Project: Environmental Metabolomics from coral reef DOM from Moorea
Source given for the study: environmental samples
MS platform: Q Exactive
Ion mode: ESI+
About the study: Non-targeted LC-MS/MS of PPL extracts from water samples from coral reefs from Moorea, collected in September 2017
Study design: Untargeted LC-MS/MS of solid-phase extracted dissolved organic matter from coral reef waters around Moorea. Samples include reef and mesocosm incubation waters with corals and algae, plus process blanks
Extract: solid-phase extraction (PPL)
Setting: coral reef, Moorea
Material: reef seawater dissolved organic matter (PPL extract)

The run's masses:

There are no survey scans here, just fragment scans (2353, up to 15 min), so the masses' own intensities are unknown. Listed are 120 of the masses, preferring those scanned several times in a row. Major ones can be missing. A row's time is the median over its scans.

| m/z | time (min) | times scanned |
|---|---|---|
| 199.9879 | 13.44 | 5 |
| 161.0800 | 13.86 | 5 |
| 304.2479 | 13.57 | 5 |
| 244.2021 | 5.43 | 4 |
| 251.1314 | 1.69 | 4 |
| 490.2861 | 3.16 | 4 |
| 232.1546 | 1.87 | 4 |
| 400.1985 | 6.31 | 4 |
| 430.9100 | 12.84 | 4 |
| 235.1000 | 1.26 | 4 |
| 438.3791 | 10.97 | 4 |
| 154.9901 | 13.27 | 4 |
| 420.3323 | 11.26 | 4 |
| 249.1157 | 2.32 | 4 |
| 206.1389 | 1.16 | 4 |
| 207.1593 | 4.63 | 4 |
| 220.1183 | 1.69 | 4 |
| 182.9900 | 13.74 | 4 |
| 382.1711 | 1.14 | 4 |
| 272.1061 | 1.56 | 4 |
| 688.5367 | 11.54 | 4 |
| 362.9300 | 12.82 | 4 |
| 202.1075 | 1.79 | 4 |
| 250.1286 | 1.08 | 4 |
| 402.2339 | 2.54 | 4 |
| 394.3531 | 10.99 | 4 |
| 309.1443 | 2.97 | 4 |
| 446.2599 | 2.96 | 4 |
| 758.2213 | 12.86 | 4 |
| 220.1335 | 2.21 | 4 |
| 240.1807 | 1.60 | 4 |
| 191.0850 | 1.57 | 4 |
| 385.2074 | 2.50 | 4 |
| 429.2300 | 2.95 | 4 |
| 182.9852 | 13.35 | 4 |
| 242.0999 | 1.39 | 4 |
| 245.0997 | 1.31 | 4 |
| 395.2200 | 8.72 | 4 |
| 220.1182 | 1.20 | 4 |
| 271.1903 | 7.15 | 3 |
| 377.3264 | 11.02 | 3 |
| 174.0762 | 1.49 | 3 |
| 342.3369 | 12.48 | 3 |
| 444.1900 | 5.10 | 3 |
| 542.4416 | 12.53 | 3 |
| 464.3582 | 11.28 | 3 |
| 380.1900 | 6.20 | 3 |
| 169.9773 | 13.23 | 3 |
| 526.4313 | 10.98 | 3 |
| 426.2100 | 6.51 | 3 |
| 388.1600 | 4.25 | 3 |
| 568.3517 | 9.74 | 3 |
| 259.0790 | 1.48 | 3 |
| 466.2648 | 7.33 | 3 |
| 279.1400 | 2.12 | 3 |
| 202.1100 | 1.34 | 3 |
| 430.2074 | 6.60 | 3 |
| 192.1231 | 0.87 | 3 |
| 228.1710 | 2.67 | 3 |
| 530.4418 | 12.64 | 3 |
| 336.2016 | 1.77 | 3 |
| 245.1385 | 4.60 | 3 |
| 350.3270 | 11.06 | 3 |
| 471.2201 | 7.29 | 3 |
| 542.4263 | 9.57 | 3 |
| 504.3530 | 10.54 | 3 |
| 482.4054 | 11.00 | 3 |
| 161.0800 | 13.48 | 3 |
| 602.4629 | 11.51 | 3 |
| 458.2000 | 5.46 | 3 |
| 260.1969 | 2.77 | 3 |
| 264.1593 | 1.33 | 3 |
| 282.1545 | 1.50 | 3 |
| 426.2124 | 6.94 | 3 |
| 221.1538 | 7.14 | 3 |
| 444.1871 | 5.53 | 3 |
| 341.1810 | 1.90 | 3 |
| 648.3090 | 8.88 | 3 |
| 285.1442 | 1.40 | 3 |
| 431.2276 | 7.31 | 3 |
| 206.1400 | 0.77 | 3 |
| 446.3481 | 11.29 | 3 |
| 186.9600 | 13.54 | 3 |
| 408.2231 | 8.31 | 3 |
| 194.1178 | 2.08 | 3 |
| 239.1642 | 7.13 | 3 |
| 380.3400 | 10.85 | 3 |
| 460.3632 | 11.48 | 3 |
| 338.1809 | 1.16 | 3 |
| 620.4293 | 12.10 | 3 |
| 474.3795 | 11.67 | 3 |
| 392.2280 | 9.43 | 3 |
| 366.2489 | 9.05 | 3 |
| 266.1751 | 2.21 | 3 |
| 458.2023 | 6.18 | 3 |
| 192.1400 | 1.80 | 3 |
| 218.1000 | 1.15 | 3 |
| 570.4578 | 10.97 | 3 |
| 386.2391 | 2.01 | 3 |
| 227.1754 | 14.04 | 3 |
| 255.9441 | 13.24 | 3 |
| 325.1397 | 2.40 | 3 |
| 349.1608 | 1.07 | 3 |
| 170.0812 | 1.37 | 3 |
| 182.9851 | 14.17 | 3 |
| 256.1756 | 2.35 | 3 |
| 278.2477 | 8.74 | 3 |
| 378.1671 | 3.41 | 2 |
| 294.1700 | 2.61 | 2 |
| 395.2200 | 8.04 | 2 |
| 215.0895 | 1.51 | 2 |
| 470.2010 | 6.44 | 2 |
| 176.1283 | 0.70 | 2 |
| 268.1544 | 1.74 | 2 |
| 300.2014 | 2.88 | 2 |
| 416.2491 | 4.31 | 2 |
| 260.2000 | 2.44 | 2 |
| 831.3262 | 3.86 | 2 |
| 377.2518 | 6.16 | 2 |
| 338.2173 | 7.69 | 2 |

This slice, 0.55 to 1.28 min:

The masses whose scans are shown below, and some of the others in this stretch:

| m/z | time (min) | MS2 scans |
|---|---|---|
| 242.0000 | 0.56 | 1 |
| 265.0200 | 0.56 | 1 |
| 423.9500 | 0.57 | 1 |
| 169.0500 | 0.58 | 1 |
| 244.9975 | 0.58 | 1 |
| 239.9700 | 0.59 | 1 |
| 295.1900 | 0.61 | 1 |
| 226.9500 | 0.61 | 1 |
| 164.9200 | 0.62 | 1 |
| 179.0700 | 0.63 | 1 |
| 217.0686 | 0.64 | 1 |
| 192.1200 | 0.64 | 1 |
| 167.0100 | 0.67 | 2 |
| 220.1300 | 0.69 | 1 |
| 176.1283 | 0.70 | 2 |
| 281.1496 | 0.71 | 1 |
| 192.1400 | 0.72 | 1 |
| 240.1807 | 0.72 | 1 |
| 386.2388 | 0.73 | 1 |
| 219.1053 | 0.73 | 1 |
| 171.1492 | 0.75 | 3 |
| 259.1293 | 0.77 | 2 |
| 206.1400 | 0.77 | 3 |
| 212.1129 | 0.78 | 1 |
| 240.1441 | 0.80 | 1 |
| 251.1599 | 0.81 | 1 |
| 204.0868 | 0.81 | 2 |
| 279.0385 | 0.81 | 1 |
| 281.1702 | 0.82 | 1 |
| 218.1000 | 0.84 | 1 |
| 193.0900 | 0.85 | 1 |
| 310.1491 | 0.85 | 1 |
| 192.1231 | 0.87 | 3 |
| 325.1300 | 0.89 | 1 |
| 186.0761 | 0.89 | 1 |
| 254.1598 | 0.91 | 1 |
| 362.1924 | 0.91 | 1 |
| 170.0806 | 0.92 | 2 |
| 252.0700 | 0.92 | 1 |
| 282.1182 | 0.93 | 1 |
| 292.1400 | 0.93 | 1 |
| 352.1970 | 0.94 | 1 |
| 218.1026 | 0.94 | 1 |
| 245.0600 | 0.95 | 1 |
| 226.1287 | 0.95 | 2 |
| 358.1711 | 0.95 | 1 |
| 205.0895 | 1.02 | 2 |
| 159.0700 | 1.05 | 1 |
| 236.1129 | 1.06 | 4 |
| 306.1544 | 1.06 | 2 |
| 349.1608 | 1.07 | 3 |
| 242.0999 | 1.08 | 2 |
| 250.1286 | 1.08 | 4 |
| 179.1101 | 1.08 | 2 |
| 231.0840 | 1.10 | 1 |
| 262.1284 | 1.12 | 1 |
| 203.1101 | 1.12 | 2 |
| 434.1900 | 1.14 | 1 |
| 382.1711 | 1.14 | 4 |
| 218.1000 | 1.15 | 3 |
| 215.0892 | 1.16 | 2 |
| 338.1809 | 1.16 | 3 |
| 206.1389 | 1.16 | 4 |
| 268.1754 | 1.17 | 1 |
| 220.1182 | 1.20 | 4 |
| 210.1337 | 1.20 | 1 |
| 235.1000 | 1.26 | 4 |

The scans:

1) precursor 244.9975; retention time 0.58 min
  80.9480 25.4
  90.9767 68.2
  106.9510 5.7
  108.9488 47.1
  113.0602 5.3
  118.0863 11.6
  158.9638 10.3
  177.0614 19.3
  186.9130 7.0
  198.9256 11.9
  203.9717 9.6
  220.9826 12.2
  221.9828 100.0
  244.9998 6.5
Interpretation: Likely inorganic or metal-containing ion. (p = 0.80)

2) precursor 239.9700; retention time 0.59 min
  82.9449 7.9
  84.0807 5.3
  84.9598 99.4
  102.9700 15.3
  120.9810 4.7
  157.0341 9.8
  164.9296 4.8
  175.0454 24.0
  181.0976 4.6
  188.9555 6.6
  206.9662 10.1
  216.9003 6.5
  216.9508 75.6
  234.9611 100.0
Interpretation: Likely inorganic or metal-containing ion. (p = 0.80)

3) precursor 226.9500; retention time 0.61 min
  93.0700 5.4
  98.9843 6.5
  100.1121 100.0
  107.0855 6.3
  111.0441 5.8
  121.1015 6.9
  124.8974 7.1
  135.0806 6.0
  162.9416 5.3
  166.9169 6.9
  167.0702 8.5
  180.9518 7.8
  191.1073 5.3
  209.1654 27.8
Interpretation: Likely salt cluster ion. A better scan would help confirm this. (p = 0.78)

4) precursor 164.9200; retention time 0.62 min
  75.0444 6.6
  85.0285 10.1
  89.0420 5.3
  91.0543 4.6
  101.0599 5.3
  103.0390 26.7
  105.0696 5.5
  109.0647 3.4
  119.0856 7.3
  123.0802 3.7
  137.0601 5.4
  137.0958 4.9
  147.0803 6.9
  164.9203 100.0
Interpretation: Unknown.

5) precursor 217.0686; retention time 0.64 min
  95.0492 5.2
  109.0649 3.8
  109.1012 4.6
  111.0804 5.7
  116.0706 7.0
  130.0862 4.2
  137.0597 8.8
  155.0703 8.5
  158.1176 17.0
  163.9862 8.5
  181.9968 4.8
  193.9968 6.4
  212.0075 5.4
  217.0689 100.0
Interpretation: Best ion formula, uncertain: C7H14NaO6+. A better scan would help confirm this.

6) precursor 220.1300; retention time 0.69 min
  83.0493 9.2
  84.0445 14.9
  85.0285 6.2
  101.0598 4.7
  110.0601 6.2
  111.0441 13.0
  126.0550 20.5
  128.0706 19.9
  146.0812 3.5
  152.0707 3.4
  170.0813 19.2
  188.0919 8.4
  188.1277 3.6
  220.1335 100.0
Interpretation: Fragments with one fitting formula: 146.0812 C6H12NO3+, 128.0706 C6H10NO2+, 126.0550 C6H8NO2+, 111.0441 C6H7O2+, 110.0601 C6H8NO+, 101.0598 C5H9O2+, 85.0285 C4H5O2+, 84.0445 C4H6NO+, 83.0493 C5H7O+. Often a marker: 84.0445 (glutamate or glutamine fragment); isomers are possible.

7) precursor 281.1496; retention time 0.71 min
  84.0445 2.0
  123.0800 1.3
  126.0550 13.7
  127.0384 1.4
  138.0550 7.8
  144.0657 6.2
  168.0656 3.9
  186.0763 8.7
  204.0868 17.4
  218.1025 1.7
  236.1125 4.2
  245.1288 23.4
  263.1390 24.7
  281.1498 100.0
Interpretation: Best ion formula, uncertain: C14H21N2O4+. (p = 0.76).
Peak assignments:
84.0445 C4H6NO+
123.0800 C8H11O+
126.0550 C6H8NO2+
127.0384 C6H7O3+
138.0550 C7H8NO2+
144.0657 C6H10NO3+
168.0656 C8H10NO3+
186.0763 C8H12NO4+
245.1288 C14H17N2O2+
263.1390 C14H19N2O3+
281.1498 precursor

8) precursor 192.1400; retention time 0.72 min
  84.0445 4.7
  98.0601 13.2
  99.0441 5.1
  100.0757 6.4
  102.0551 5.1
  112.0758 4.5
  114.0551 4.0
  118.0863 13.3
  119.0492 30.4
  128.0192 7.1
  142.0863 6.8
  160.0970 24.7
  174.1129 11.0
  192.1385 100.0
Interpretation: Tentatively DEET, CCN(CC)C(=O)c1cccc(C)c1 or a related isomer (C12H17NO, [M+H]+).

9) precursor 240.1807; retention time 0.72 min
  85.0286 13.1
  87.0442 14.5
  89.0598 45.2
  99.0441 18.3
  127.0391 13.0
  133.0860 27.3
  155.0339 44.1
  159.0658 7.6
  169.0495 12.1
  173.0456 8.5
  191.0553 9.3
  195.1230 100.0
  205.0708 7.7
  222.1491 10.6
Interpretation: C10H26NO5+; most likely C10H22O5 as [M+NH4]+. No structure assigned. (p = 0.89).
Peak assignments:
85.0286 C4H5O2+
87.0442 C4H7O2+
89.0598 C4H9O2+
99.0441 C5H7O2+
195.1230 C8H19O5+

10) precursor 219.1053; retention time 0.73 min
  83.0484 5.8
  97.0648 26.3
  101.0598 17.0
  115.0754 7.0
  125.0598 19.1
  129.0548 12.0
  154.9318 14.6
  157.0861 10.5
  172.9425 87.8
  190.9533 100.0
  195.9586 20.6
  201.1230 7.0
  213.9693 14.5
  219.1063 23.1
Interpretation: Best ion formula, uncertain: C10H19O3S+. A better scan would help confirm this. Some main peaks are unassigned, so the spectrum may be mixed.

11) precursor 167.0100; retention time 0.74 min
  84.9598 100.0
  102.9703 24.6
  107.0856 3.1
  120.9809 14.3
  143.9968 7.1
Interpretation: Probably not a sample metabolite as such: calcium adduct ion, CaC3H8N2O2Na+. (p = 0.86)

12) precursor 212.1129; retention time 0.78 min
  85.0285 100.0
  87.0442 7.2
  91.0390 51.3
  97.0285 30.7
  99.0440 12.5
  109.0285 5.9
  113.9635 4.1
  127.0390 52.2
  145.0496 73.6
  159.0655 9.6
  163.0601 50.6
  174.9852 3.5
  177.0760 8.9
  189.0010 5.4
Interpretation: Tentatively Methyl beta-galactoside, COC1OC(CO)C(O)C(O)C1O or a related isomer (C7H14O6, [M+NH4]+). (p = 0.51). Likely class: Organooxygen compounds.
Peak assignments:
85.0285 C4H5O2+
87.0442 C4H7O2+
91.0390 C3H7O3+
97.0285 C5H5O2+
99.0440 C5H7O2+
109.0285 C6H5O2+
127.0390 C6H7O3+
145.0496 C6H9O4+
159.0655 C7H11O4+
163.0601 C6H11O5+
177.0760 C7H13O5+

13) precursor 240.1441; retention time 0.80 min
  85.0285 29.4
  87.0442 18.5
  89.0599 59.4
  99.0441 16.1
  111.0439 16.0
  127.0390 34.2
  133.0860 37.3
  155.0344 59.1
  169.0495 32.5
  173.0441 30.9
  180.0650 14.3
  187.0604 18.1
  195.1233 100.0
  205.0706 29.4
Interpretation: The ion is C9H22NO6+. A better scan would help confirm this. (p = 0.94).
Peak assignments:
85.0285 C4H5O2+
87.0442 C4H7O2+
89.0599 C4H9O2+
99.0441 C5H7O2+
111.0439 C6H7O2+
127.0390 C6H7O3+
133.0860 C6H13O3+
195.1233 C8H19O5+

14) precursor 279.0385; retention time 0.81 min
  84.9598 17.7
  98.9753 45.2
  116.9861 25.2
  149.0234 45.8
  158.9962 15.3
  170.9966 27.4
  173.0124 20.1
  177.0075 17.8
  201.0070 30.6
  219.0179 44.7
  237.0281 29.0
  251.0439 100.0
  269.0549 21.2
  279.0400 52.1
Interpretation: Probably not a sample metabolite as such: calcium adduct ion, CaC8H15O8+. (p = 0.87)

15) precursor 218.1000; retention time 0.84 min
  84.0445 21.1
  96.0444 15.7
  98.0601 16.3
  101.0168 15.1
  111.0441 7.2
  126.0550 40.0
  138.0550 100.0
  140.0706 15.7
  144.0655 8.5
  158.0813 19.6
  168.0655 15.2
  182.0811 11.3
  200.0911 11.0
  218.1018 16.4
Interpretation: C9H16NO5+; most likely C9H15NO5 as [M+H]+. No structure assigned. (p = 0.76).
Peak assignments:
84.0445 C4H6NO+
96.0444 C5H6NO+
98.0601 C5H8NO+
111.0441 C6H7O2+
126.0550 C6H8NO2+
138.0550 C7H8NO2+
140.0706 C7H10NO2+
144.0655 C6H10NO3+
158.0813 C7H12NO3+
168.0655 C8H10NO3+
182.0811 C9H12NO3+
200.0911 C9H14NO4+
218.1018 precursor

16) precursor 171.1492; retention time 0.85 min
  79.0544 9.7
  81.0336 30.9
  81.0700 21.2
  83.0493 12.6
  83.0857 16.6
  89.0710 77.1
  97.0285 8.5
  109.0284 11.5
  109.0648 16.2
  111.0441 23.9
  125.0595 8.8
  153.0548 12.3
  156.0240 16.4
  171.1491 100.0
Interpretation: C9H19N2O+; most likely C9H18N2O as [M+H]+. No structure assigned. (p = 0.86).
Peak assignments:
79.0544 C6H7+
81.0336 C5H5O+
81.0700 C6H9+
83.0493 C5H7O+
83.0857 C6H11+
89.0710 C3H9N2O+
171.1491 precursor

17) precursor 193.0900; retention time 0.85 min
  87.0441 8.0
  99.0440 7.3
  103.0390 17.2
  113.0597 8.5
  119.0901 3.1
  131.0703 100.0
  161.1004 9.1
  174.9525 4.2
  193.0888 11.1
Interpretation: C8H17O3S+; most likely C8H17O3S as [M]+. No structure assigned. (p = 0.73).
Candidates for C8H17O3S [M]+, with the chance of each:
0.14 COC(=O)CC(O)CC[S+](C)C (in silico)
0.86 not listed
Peak assignments:
87.0441 C4H7O2+
99.0440 C5H7O2+
103.0390 C4H7O3+
113.0597 C6H9O2+
131.0703 C6H11O3+
193.0888 precursor

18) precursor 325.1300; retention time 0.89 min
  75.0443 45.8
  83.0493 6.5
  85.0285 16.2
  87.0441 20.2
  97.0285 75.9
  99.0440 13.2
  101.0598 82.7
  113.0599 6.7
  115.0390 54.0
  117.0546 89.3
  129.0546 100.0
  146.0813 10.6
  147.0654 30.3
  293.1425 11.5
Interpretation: Fragments with one fitting formula: 147.0654 C6H11O4+, 146.0813 C6H12NO3+, 129.0546 C6H9O3+, 117.0546 C5H9O3+, 115.0390 C5H7O3+, 113.0599 C6H9O2+, 101.0598 C5H9O2+, 99.0440 C5H7O2+, 97.0285 C5H5O2+, 87.0441 C4H7O2+, 85.0285 C4H5O2+, 83.0493 C5H7O+, 75.0443 C3H7O2+.

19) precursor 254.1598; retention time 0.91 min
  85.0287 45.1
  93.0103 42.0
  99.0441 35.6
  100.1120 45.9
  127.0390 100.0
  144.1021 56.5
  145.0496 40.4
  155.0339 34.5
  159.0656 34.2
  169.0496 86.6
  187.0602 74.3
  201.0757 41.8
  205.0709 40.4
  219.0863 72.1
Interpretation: Best ion formula, uncertain: C10H24NO6+. The call may need more than this one scan. (p = 0.67).
Peak assignments:
85.0287 C4H5O2+
99.0441 C5H7O2+
127.0390 C6H7O3+
159.0656 C7H11O4+

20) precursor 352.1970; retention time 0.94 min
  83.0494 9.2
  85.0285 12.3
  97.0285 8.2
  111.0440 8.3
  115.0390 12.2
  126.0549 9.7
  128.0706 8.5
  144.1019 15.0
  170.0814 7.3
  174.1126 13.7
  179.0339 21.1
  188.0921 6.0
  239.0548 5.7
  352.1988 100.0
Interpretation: Best ion formula, uncertain: C15H30NO8+. (p = 0.88).
Peak assignments:
83.0494 C5H7O+
85.0285 C4H5O2+
97.0285 C5H5O2+
111.0440 C6H7O2+
115.0390 C5H7O3+
126.0549 C6H8NO2+
128.0706 C6H10NO2+
144.1019 C7H14NO2+
170.0814 C8H12NO3+
174.1126 C8H16NO3+
179.0339 C9H7O4+
188.0921 C8H14NO4+
352.1988 precursor

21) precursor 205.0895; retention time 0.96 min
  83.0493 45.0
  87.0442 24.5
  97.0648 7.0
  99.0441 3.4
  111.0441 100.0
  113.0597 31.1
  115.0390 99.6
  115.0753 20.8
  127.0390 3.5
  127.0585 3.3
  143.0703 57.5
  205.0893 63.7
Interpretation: Best ion formula, uncertain: C9H17O3S+. (p = 0.60).
Candidates for C9H17O3S [M]+, with the chance of each:
0.14 COC(=O)CCC(=O)CC[S+](C)C (in silico)
0.86 not listed
Peak assignments:
83.0493 C5H7O+
87.0442 C4H7O2+
97.0648 C6H9O+
111.0441 C6H7O2+
113.0597 C6H9O2+
115.0390 C5H7O3+
115.0753 C6H11O2+
143.0703 C7H11O3+
205.0893 precursor

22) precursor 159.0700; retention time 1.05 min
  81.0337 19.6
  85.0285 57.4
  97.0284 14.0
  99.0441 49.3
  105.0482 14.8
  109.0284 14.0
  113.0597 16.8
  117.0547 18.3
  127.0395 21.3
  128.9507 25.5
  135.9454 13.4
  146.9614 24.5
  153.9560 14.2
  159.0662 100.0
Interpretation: Likely inorganic or metal-containing ion. A better scan would help confirm this. (p = 0.78)

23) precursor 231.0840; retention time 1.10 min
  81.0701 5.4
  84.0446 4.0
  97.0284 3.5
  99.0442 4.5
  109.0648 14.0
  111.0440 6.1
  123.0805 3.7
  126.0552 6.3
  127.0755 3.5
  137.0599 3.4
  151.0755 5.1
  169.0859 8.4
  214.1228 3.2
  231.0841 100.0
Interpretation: Fragments with one fitting formula: 126.0552 C6H8NO2+, 84.0446 C4H6NO+, 81.0701 C6H9+. Often a marker: 84.0446 (glutamate or glutamine fragment); isomers are possible.

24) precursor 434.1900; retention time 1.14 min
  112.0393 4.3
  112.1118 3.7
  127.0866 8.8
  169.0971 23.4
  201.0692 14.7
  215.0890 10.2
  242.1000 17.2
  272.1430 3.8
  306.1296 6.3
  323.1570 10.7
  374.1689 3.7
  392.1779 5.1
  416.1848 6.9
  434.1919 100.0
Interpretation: Tentative formulas, best first: C25H28N3O2S+, score 0.80. Top candidate: [M+H]+ of C25H27N3O2S. If C25H28N3O2S+: fragment formulas: 374.1689 C23H24N3S+, 323.1570 C20H23N2S+, 242.1000 C15H16NS+, 215.0890 C14H15S+, 169.0971 C8H13N2O2+, 127.0866 C6H11N2O+, 112.1118 C7H14N+, 112.0393 C5H6NO2+. Losses from the precursor: C2H4O2 to 374.1689.

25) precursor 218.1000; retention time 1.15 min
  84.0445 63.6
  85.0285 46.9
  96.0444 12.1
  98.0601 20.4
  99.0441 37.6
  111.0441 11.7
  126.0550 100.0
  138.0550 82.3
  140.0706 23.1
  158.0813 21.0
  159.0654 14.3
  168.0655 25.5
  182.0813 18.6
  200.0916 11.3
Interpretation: C9H16NO5+; most likely C9H15NO5 as [M+H]+. No structure assigned. (p = 0.77).
Peak assignments:
84.0445 C4H6NO+
85.0285 C4H5O2+
96.0444 C5H6NO+
98.0601 C5H8NO+
99.0441 C5H7O2+
111.0441 C6H7O2+
126.0550 C6H8NO2+
138.0550 C7H8NO2+
140.0706 C7H10NO2+
158.0813 C7H12NO3+
159.0654 C7H11O4+
168.0655 C8H10NO3+
182.0813 C9H12NO3+
200.0916 C9H14NO4+

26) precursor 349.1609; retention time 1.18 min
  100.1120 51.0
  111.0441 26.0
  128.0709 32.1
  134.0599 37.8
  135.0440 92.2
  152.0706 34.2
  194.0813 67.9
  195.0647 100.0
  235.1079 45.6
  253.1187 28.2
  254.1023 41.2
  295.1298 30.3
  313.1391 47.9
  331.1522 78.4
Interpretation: C14H25N2O8+; most likely C14H24N2O8 as [M+H]+. No structure assigned. (p = 0.91).
Peak assignments:
100.1120 C6H14N+
111.0441 C6H7O2+
128.0709 C6H10NO2+
134.0599 C8H8NO+
135.0440 C8H7O2+
152.0706 C8H10NO2+
235.1079 C12H15N2O3+
253.1187 C12H17N2O4+
254.1023 C12H16NO5+
295.1298 C14H19N2O5+
313.1391 C14H21N2O6+

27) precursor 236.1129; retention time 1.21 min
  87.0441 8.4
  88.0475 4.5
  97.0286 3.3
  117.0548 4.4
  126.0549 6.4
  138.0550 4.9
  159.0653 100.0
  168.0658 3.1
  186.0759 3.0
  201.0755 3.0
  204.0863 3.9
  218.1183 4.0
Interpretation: [M+NH4]+ of C9H14O6; best candidate, uncertain: triacetin, CC(=O)OCC(COC(C)=O)OC(C)=O. (p = 0.55).
Candidates for C9H14O6 [M+NH4]+, with the chance of each:
0.55 triacetin, CC(=O)OCC(COC(C)=O)OC(C)=O
0.45 not listed
Peak assignments:
87.0441 C4H7O2+
117.0548 C5H9O3+
159.0653 C7H11O4+

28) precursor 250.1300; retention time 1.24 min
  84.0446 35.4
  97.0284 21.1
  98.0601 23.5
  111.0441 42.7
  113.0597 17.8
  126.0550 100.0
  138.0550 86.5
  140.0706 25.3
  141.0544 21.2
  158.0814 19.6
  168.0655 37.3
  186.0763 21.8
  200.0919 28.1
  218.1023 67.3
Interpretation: Fragments with one fitting formula: 158.0814 C7H12NO3+, 113.0597 C6H9O2+, 98.0601 C5H8NO+, 84.0446 C4H6NO+. Often a marker: 84.0446 (glutamate or glutamine fragment); isomers are possible.

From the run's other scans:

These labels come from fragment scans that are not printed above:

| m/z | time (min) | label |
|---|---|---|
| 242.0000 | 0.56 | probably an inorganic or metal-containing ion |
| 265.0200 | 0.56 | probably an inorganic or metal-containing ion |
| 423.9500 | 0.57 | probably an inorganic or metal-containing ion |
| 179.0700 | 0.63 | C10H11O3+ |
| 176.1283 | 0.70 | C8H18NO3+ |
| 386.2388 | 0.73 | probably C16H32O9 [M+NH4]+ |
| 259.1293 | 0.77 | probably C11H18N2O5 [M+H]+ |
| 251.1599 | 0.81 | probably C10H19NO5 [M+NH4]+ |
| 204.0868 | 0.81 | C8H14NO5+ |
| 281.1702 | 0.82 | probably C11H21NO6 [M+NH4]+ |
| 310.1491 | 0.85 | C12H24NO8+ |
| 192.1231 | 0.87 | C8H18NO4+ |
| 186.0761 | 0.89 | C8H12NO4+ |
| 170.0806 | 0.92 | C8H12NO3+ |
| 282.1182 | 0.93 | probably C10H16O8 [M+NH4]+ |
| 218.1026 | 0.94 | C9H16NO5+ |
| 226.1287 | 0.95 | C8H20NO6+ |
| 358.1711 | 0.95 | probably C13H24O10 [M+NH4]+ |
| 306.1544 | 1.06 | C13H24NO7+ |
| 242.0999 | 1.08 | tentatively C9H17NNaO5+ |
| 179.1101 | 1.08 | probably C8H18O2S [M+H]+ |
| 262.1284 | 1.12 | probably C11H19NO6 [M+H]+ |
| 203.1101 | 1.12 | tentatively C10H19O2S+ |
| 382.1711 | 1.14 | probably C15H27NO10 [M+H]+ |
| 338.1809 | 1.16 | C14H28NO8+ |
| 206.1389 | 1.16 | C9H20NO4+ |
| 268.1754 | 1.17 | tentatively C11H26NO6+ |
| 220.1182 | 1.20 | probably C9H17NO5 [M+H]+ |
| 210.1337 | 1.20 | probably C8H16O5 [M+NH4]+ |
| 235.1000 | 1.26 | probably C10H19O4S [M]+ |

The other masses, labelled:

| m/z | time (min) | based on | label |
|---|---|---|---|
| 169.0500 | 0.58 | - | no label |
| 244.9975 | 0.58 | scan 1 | probably an inorganic or metal-containing ion |
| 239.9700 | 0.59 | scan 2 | probably an inorganic or metal-containing ion |
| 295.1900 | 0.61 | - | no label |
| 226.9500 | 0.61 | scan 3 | probably a salt cluster ion |
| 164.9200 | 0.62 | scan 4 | no label |
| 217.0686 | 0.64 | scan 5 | tentatively C7H14NaO6+ |
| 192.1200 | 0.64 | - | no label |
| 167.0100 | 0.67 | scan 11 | probably a calcium adduct ion |
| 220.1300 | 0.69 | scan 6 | no label |
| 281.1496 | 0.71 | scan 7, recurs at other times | tentatively C14H21N2O4+ (perhaps background, or a peak's tail) |
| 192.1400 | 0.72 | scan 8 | tentatively DEET or an isomer, C12H17NO [M+H]+ |
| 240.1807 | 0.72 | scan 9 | probably C10H22O5 [M+NH4]+ |
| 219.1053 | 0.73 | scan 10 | tentatively C10H19O3S+ (the spectrum may be mixed) |
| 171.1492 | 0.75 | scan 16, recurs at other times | probably C9H18N2O [M+H]+ (perhaps background, or a peak's tail) |
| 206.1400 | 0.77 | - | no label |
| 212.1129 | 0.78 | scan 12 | tentatively Methyl beta-galactoside or an isomer, C7H14O6 [M+NH4]+ |
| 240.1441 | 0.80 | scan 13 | probably C9H22NO6+ |
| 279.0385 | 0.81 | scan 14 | probably a calcium adduct ion |
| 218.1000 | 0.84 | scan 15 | probably C9H15NO5 [M+H]+ |
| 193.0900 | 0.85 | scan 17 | probably C8H17O3S [M]+ |
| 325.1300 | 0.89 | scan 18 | no label |
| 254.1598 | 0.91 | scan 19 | tentatively C10H24NO6+ |
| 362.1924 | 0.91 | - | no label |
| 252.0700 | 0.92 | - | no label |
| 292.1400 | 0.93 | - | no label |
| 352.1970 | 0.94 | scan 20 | tentatively C15H30NO8+ |
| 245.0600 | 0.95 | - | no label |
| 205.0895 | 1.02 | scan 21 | tentatively C9H17O3S+ |
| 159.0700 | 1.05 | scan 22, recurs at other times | probably an inorganic or metal-containing ion (perhaps background, or a peak's tail) |
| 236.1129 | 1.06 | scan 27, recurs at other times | tentatively triacetin, C9H14O6 [M+NH4]+ (perhaps background, or a peak's tail) |
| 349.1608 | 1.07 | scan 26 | probably C14H24N2O8 [M+H]+ |
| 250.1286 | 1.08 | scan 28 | no label |
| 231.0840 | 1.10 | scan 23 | no label |
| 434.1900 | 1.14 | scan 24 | no label |
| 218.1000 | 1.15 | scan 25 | probably C9H15NO5 [M+H]+ |
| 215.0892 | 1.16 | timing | probably [M+Na]+ of the molecule that gives 210.1337 (C8H16O5) |

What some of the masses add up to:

- At 1.20 min, 2 masses probably come from one molecule, C8H16O5: 210.1337 [M+NH4]+ and 215.0892 [M+Na]+.